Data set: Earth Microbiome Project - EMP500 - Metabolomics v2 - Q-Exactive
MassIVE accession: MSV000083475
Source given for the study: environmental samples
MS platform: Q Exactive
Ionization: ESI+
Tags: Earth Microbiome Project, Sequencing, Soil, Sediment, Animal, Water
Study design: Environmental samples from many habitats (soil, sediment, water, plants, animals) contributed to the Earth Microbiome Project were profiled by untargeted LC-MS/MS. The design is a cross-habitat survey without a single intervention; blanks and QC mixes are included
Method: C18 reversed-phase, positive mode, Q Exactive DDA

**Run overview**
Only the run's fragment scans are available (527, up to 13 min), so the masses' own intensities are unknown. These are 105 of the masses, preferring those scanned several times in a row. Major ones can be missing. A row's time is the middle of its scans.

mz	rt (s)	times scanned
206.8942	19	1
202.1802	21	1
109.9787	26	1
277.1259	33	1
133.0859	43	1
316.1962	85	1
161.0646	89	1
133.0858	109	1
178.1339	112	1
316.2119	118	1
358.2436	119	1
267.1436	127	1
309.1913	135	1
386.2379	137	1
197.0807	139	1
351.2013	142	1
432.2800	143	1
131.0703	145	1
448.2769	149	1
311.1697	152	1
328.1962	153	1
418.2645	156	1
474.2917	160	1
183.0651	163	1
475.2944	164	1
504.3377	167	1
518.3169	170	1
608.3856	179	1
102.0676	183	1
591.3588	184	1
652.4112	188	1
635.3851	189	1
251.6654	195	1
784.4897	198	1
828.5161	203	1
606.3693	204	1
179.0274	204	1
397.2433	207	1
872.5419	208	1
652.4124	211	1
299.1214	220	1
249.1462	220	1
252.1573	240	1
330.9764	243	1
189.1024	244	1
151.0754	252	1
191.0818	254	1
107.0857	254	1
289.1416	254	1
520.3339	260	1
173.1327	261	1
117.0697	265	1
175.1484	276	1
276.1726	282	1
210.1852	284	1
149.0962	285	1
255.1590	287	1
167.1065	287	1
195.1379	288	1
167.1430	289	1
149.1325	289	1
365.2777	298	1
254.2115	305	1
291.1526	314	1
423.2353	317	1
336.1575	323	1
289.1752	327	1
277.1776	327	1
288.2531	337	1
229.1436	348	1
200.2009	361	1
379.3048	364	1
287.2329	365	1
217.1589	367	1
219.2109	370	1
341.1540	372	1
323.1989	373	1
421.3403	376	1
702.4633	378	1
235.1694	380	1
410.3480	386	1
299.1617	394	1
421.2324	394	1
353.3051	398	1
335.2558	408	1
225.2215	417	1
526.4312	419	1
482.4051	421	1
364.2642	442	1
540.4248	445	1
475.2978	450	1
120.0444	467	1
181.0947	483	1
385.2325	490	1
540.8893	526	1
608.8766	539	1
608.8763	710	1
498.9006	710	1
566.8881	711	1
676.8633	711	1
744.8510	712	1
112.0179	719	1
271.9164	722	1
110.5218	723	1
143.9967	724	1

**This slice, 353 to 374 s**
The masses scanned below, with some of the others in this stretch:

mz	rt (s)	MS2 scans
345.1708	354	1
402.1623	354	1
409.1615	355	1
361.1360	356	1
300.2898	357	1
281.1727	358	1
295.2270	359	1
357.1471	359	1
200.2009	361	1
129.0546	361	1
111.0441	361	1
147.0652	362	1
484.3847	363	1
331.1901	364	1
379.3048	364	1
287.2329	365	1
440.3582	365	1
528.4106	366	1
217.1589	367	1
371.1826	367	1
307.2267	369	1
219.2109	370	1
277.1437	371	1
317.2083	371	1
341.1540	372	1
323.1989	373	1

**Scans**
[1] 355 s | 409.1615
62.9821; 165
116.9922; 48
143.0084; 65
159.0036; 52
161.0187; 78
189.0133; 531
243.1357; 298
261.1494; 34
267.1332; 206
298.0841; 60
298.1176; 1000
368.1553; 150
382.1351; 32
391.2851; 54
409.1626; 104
Best ion formula, uncertain: C22H26NaO6+. This ion alone may not settle the call.
Fragment ions:
  243.1357 = C14H20NaO2+
  298.1176 = C16H19NaO4+•
  409.1626 = C22H26NaO6+ precursor

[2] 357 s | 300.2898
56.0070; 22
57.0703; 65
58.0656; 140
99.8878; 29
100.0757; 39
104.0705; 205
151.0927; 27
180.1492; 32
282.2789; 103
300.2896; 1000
Ion formula C18H38NO2+; adduct and structure open.
Fragment ions:
  57.0703 = C4H9+
  58.0656 = C3H8N+
  100.0757 = C5H10NO+
  104.0705 = C4H10NO2+
  282.2789 = C18H36NO+ loss of H2O
  300.2896 = C18H38NO2+ precursor

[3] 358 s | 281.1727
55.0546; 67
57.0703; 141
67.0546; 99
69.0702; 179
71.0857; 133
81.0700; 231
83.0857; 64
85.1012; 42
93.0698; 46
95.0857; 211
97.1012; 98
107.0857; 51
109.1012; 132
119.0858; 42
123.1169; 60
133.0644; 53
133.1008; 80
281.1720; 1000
Best ion formula, uncertain: C14H26NaO4+.
Fragment ions:
  55.0546 = C4H7+
  57.0703 = C4H9+
  67.0546 = C5H7+
  69.0702 = C5H9+
  71.0857 = C5H11+
  81.0700 = C6H9+
  83.0857 = C6H11+
  85.1012 = C6H13+
  93.0698 = C7H9+
  95.0857 = C7H11+
  97.1012 = C7H13+
  107.0857 = C8H11+
  109.1012 = C8H13+
  119.0858 = C9H11+
  123.1169 = C9H15+
  133.0644 = C9H9O+
  133.1008 = C10H13+
  281.1720 = C14H26NaO4+ precursor

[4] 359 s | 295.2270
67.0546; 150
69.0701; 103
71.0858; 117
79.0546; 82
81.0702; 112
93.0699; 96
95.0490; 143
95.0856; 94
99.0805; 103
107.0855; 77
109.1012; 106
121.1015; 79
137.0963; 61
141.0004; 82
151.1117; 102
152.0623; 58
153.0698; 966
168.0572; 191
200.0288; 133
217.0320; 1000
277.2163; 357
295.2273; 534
Ion C18H31O3+, likely [M+H]+ of C18H30O3; structure open.

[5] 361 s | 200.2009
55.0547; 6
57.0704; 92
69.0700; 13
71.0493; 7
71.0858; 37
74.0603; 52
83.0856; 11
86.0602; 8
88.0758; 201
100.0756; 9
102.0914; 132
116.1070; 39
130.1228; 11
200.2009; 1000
Likely Dodecanamide, CCCCCCCCCCCC(N)=O or a close isomer (C12H25NO, [M+H]+). Likely class: Fatty Acyls.
Fragment ions:
  57.0704 = C4H9+
  69.0700 = C5H9+
  71.0858 = C5H11+
  74.0603 = C3H8NO+
  83.0856 = C6H11+
  88.0758 = C4H10NO+
  100.0756 = C5H10NO+
  102.0914 = C5H12NO+ loss of C7H14
  116.1070 = C6H14NO+ loss of C6H12
  130.1228 = C7H16NO+ loss of C5H10
  200.2009 = C12H26NO+ precursor

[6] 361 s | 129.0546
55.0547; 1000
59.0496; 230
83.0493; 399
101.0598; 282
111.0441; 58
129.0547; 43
Ion C6H9O3+, likely [M+H]+ of C6H8O3; structure open. Likely class: Lactones.
Ranked candidates for C6H8O3 [M+H]+:
  Oxepane-2,7-dione, O=C1CCCCC(=O)O1, p=14%
  other, p=86%
Fragment ions:
  55.0547 = C4H7+ loss of C2H2O3
  59.0496 = C3H7O+ loss of C3H2O2
  83.0493 = C5H7O+ loss of CH2O2
  101.0598 = C5H9O2+ loss of CO
  111.0441 = C6H7O2+ loss of H2O
  129.0547 = C6H9O3+ precursor

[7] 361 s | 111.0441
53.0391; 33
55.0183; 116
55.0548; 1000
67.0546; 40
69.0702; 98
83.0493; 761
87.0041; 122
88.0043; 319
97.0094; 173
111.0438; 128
Appears at about the same time as scan 6, and together they fit one molecule, C6H8O3, as [M+H]+ there and [M+H-H2O]+ here. So this ion is probably C6H7O2+.
Ranked candidates for C6H6O2 [M+H]+:
  5-Methylfurfural, Cc1ccc(C=O)o1, p=27%
  Hydroquinone, Oc1ccc(O)cc1, p=7%
  2H-pyran-4-carbaldehyde, O=CC1=CCOC=C1, p=3%
  other, p=63%
Fragment ions:
  55.0183 = C3H3O+ loss of C3H4O
  55.0548 = C4H7+ loss of C2O2
  67.0546 = C5H7+ loss of CO2
  83.0493 = C5H7O+ loss of CO
  111.0438 = C6H7O2+ precursor

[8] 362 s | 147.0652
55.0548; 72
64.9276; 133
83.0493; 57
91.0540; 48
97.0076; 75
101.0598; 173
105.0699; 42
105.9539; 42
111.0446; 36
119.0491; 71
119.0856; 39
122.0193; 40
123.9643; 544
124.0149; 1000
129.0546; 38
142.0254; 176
Ion formula C6H11O4+; adduct and structure open. Some main peaks are unassigned, so the spectrum may be mixed.

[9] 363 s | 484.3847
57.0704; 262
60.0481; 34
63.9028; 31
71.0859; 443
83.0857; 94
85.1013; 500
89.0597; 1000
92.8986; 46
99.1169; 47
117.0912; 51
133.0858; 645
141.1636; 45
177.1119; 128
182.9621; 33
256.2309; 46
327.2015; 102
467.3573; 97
[M+NH4]+ of C24H50O8; a weak lead is CCCCCCCCCCOCCOCCOCCOCCOCCOCCOCCO or something close to it. Likely class: Organooxygen compounds.
Fragment ions:
  57.0704 = C4H9+
  71.0859 = C5H11+
  83.0857 = C6H11+
  85.1013 = C6H13+
  89.0597 = C4H9O2+
  99.1169 = C7H15+
  117.0912 = C6H13O2+
  133.0858 = C6H13O3+
  141.1636 = C10H21+
  177.1119 = C8H17O4+
  327.2015 = C14H31O8+
  467.3573 = C24H51O8+ loss of NH3

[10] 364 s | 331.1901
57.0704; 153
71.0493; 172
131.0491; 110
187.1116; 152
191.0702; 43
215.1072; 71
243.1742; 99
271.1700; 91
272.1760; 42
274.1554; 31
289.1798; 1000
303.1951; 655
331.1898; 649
Ion formula C20H27O4+; adduct and structure open.
Fragment ions:
  57.0704 = C4H9+
  71.0493 = C4H7O+
  131.0491 = C9H7O+
  187.1116 = C13H15O+
  191.0702 = C11H11O3+
  215.1072 = C14H15O2+
  243.1742 = C17H23O+ loss of C3H4O3
  271.1700 = C18H23O2+ loss of C2H4O2
  289.1798 = C18H25O3+ loss of C2H2O
  303.1951 = C19H27O3+ loss of CO
  331.1898 = C20H27O4+ precursor

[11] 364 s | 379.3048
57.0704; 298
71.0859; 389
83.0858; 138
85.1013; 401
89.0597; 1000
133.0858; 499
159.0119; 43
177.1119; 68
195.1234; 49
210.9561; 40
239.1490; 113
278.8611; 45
[M+H]+ of C20H42O6; a weak lead is 2-[2-[2-[2-(2-decoxyethoxy)ethoxy]ethoxy]ethoxy]ethanol, CCCCCCCCCCOCCOCCOCCOCCOCCO or something close to it. Likely class: Organooxygen compounds.
Fragment ions:
  57.0704 = C4H9+
  71.0859 = C5H11+
  83.0858 = C6H11+
  85.1013 = C6H13+
  89.0597 = C4H9O2+
  133.0858 = C6H13O3+
  177.1119 = C8H17O4+
  195.1234 = C8H19O5+
  239.1490 = C10H23O6+

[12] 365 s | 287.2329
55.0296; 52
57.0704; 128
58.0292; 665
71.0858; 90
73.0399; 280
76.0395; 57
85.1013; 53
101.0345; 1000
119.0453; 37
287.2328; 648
Ion C15H31N2O3+, likely [M+H]+ of C15H30N2O3; structure open.
Fragment ions:
  55.0296 = C2H3N2+
  57.0704 = C4H9+
  58.0292 = C2H4NO+
  71.0858 = C5H11+
  73.0399 = C2H5N2O+
  76.0395 = C2H6NO2+
  85.1013 = C6H13+
  101.0345 = C3H5N2O2+
  287.2328 = C15H31N2O3+ precursor

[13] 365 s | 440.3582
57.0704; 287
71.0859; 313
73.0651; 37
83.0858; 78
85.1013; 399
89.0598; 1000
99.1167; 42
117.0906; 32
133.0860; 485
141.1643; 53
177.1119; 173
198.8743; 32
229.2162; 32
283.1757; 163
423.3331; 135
[M+NH4]+ of C22H46O7; a weak lead is CCCCCCCCCCOCCOCCOCCOCCOCCOCCO or something close to it. Likely class: Organooxygen compounds.
Fragment ions:
  57.0704 = C4H9+
  71.0859 = C5H11+
  83.0858 = C6H11+
  85.1013 = C6H13+
  89.0598 = C4H9O2+
  99.1167 = C7H15+
  133.0860 = C6H13O3+
  141.1643 = C10H21+
  177.1119 = C8H17O4+
  283.1757 = C12H27O7+
  423.3331 = C22H47O7+ loss of NH3

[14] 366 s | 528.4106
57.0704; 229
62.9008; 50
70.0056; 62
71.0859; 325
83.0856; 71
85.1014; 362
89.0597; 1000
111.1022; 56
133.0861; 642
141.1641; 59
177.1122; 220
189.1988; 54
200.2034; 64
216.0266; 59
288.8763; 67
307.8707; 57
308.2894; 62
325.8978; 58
[M+NH4]+ of C26H54O9; a weak lead is CCCCCCCCCCOCCOCCOCCOCCOCCOCCOCCOCCO or something close to it. Likely class: Organooxygen compounds.
Fragment ions:
  57.0704 = C4H9+
  71.0859 = C5H11+
  83.0856 = C6H11+
  85.1014 = C6H13+
  89.0597 = C4H9O2+
  133.0861 = C6H13O3+
  141.1641 = C10H21+
  177.1122 = C8H17O4+

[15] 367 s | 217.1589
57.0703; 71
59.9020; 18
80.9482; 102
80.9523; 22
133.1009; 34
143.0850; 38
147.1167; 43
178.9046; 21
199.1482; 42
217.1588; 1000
Ion C15H21O+, likely [M+H]+ of C15H20O; structure open.
Fragment ions:
  57.0703 = C4H9+
  133.1009 = C10H13+ loss of C5H8O
  143.0850 = C11H11+ loss of C4H10O
  147.1167 = C11H15+ loss of C4H6O
  199.1482 = C15H19+ loss of H2O
  217.1588 = C15H21O+ precursor

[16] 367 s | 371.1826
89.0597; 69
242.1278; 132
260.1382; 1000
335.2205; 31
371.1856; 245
Best ion formula, uncertain: C20H28NaO5+.
Fragment ions:
  242.1278 = C14H19NaO2+•
  260.1382 = C14H21NaO3+•
  371.1856 = C20H28NaO5+ precursor

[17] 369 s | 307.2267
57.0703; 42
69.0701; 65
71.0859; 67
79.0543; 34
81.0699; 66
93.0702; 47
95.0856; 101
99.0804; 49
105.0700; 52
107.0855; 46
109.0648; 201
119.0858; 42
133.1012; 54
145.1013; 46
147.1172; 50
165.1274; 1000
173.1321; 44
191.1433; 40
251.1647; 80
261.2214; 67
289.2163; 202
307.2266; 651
Ion formula C19H31O3+; adduct and structure open.
Ranked candidates for C19H30O3 [M+H]+:
  9-(3-methyl-5-pentylfuran-2-yl)non-8-enoic acid, CCCCCc1cc(C)c(C=CCCCCCCC(=O)O)o1, p=17%
  other, p=83%
Fragment ions:
  57.0703 = C4H9+
  69.0701 = C5H9+
  71.0859 = C5H11+
  81.0699 = C6H9+
  93.0702 = C7H9+
  95.0856 = C7H11+
  99.0804 = C6H11O+
  105.0700 = C8H9+
  107.0855 = C8H11+
  109.0648 = C7H9O+
  119.0858 = C9H11+
  133.1012 = C10H13+
  145.1013 = C11H13+
  147.1172 = C11H15+
  165.1274 = C11H17O+
  173.1321 = C13H17+
  251.1647 = C15H23O3+ loss of C4H8
  261.2214 = C18H29O+ loss of CH2O2
  289.2163 = C19H29O2+ loss of H2O
  307.2266 = C19H31O3+ precursor

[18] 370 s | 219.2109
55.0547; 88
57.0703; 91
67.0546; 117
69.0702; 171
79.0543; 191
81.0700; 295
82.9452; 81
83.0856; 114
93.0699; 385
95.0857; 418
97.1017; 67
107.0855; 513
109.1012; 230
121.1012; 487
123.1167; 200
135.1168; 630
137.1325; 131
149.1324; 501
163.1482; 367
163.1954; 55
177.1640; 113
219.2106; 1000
Ion formula C16H27+; adduct and structure open.
Fragment ions:
  55.0547 = C4H7+
  57.0703 = C4H9+
  67.0546 = C5H7+
  69.0702 = C5H9+
  79.0543 = C6H7+
  81.0700 = C6H9+
  83.0856 = C6H11+
  93.0699 = C7H9+
  95.0857 = C7H11+
  97.1017 = C7H13+
  107.0855 = C8H11+
  109.1012 = C8H13+
  121.1012 = C9H13+ loss of C7H14
  123.1167 = C9H15+ loss of C7H12
  135.1168 = C10H15+ loss of C6H12
  137.1325 = C10H17+ loss of C6H10
  149.1324 = C11H17+ loss of C5H10
  163.1482 = C12H19+ loss of C4H8
  177.1640 = C13H21+ loss of C3H6
  219.2106 = C16H27+ precursor

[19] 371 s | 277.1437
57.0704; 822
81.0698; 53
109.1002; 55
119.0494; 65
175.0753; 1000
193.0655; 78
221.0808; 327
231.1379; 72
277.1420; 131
Ion formula C16H21O4+; adduct and structure open.
Fragment ions:
  57.0704 = C4H9+
  81.0698 = C6H9+
  109.1002 = C8H13+
  119.0494 = C8H7O+
  175.0753 = C11H11O2+
  193.0655 = C14H9O+
  221.0808 = C12H13O4+ loss of C4H8
  231.1379 = C15H19O2+ loss of CH2O2
  277.1420 = C16H21O4+ precursor

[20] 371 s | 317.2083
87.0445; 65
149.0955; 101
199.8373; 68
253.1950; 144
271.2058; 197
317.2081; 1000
Ion formula C18H30NaO3+; adduct and structure open. This ion alone may not settle the call.

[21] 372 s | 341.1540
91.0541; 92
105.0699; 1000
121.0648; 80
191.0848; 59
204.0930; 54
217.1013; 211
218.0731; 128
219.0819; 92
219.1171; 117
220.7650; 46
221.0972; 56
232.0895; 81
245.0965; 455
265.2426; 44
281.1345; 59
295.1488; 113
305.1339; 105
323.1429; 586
Ion formula C24H21O2+; adduct and structure open.
Fragment ions:
  91.0541 = C7H7+
  105.0699 = C8H9+
  121.0648 = C8H9O+
  191.0848 = C15H11+
  217.1013 = C17H13+
  218.0731 = C16H10O+•
  219.1171 = C17H15+
  221.0972 = C16H13O+
  245.0965 = C18H13O+ loss of C6H8O
  295.1488 = C23H19+ loss of CH2O2
  323.1429 = C24H19O+ loss of H2O

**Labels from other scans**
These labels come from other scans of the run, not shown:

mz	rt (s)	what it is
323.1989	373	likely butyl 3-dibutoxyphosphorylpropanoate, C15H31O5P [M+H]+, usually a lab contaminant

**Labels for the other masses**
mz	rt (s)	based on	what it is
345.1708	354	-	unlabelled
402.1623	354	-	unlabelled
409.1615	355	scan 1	tentatively C22H26NaO6+
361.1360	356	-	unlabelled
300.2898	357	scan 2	C18H38NO2+
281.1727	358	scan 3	tentatively C14H26NaO4+
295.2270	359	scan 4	probably C18H30O3 [M+H]+
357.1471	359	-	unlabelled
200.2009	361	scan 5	likely Dodecanamide or an isomer, C12H25NO [M+H]+, usually a lab contaminant
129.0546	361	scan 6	probably C6H8O3 [M+H]+
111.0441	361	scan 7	probably C6H6O2 [M+H]+
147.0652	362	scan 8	probably C6H11O4+ (the spectrum may be mixed)
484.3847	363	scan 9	tentatively CCCCCCCCCCOCCOCCOCCOCCOCCOCCOCCO or an isomer, C24H50O8 [M+NH4]+, usually a lab contaminant
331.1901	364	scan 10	C20H27O4+
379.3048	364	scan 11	tentatively 2-[2-[2-[2-(2-decoxyethoxy)ethoxy]ethoxy]ethoxy]ethanol or an isomer, C20H42O6 [M+H]+, usually a lab contaminant
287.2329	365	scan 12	probably C15H30N2O3 [M+H]+
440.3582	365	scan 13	tentatively CCCCCCCCCCOCCOCCOCCOCCOCCOCCO or an isomer, C22H46O7 [M+NH4]+, usually a lab contaminant
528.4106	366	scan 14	tentatively CCCCCCCCCCOCCOCCOCCOCCOCCOCCOCCOCCO or an isomer, C26H54O9 [M+NH4]+, usually a lab contaminant
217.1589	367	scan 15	probably C15H20O [M+H]+
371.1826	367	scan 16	tentatively C20H28NaO5+
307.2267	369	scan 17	C19H31O3+
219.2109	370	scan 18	C16H27+
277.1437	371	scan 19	C16H21O4+
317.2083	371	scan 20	probably C18H30NaO3+
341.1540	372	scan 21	C24H21O2+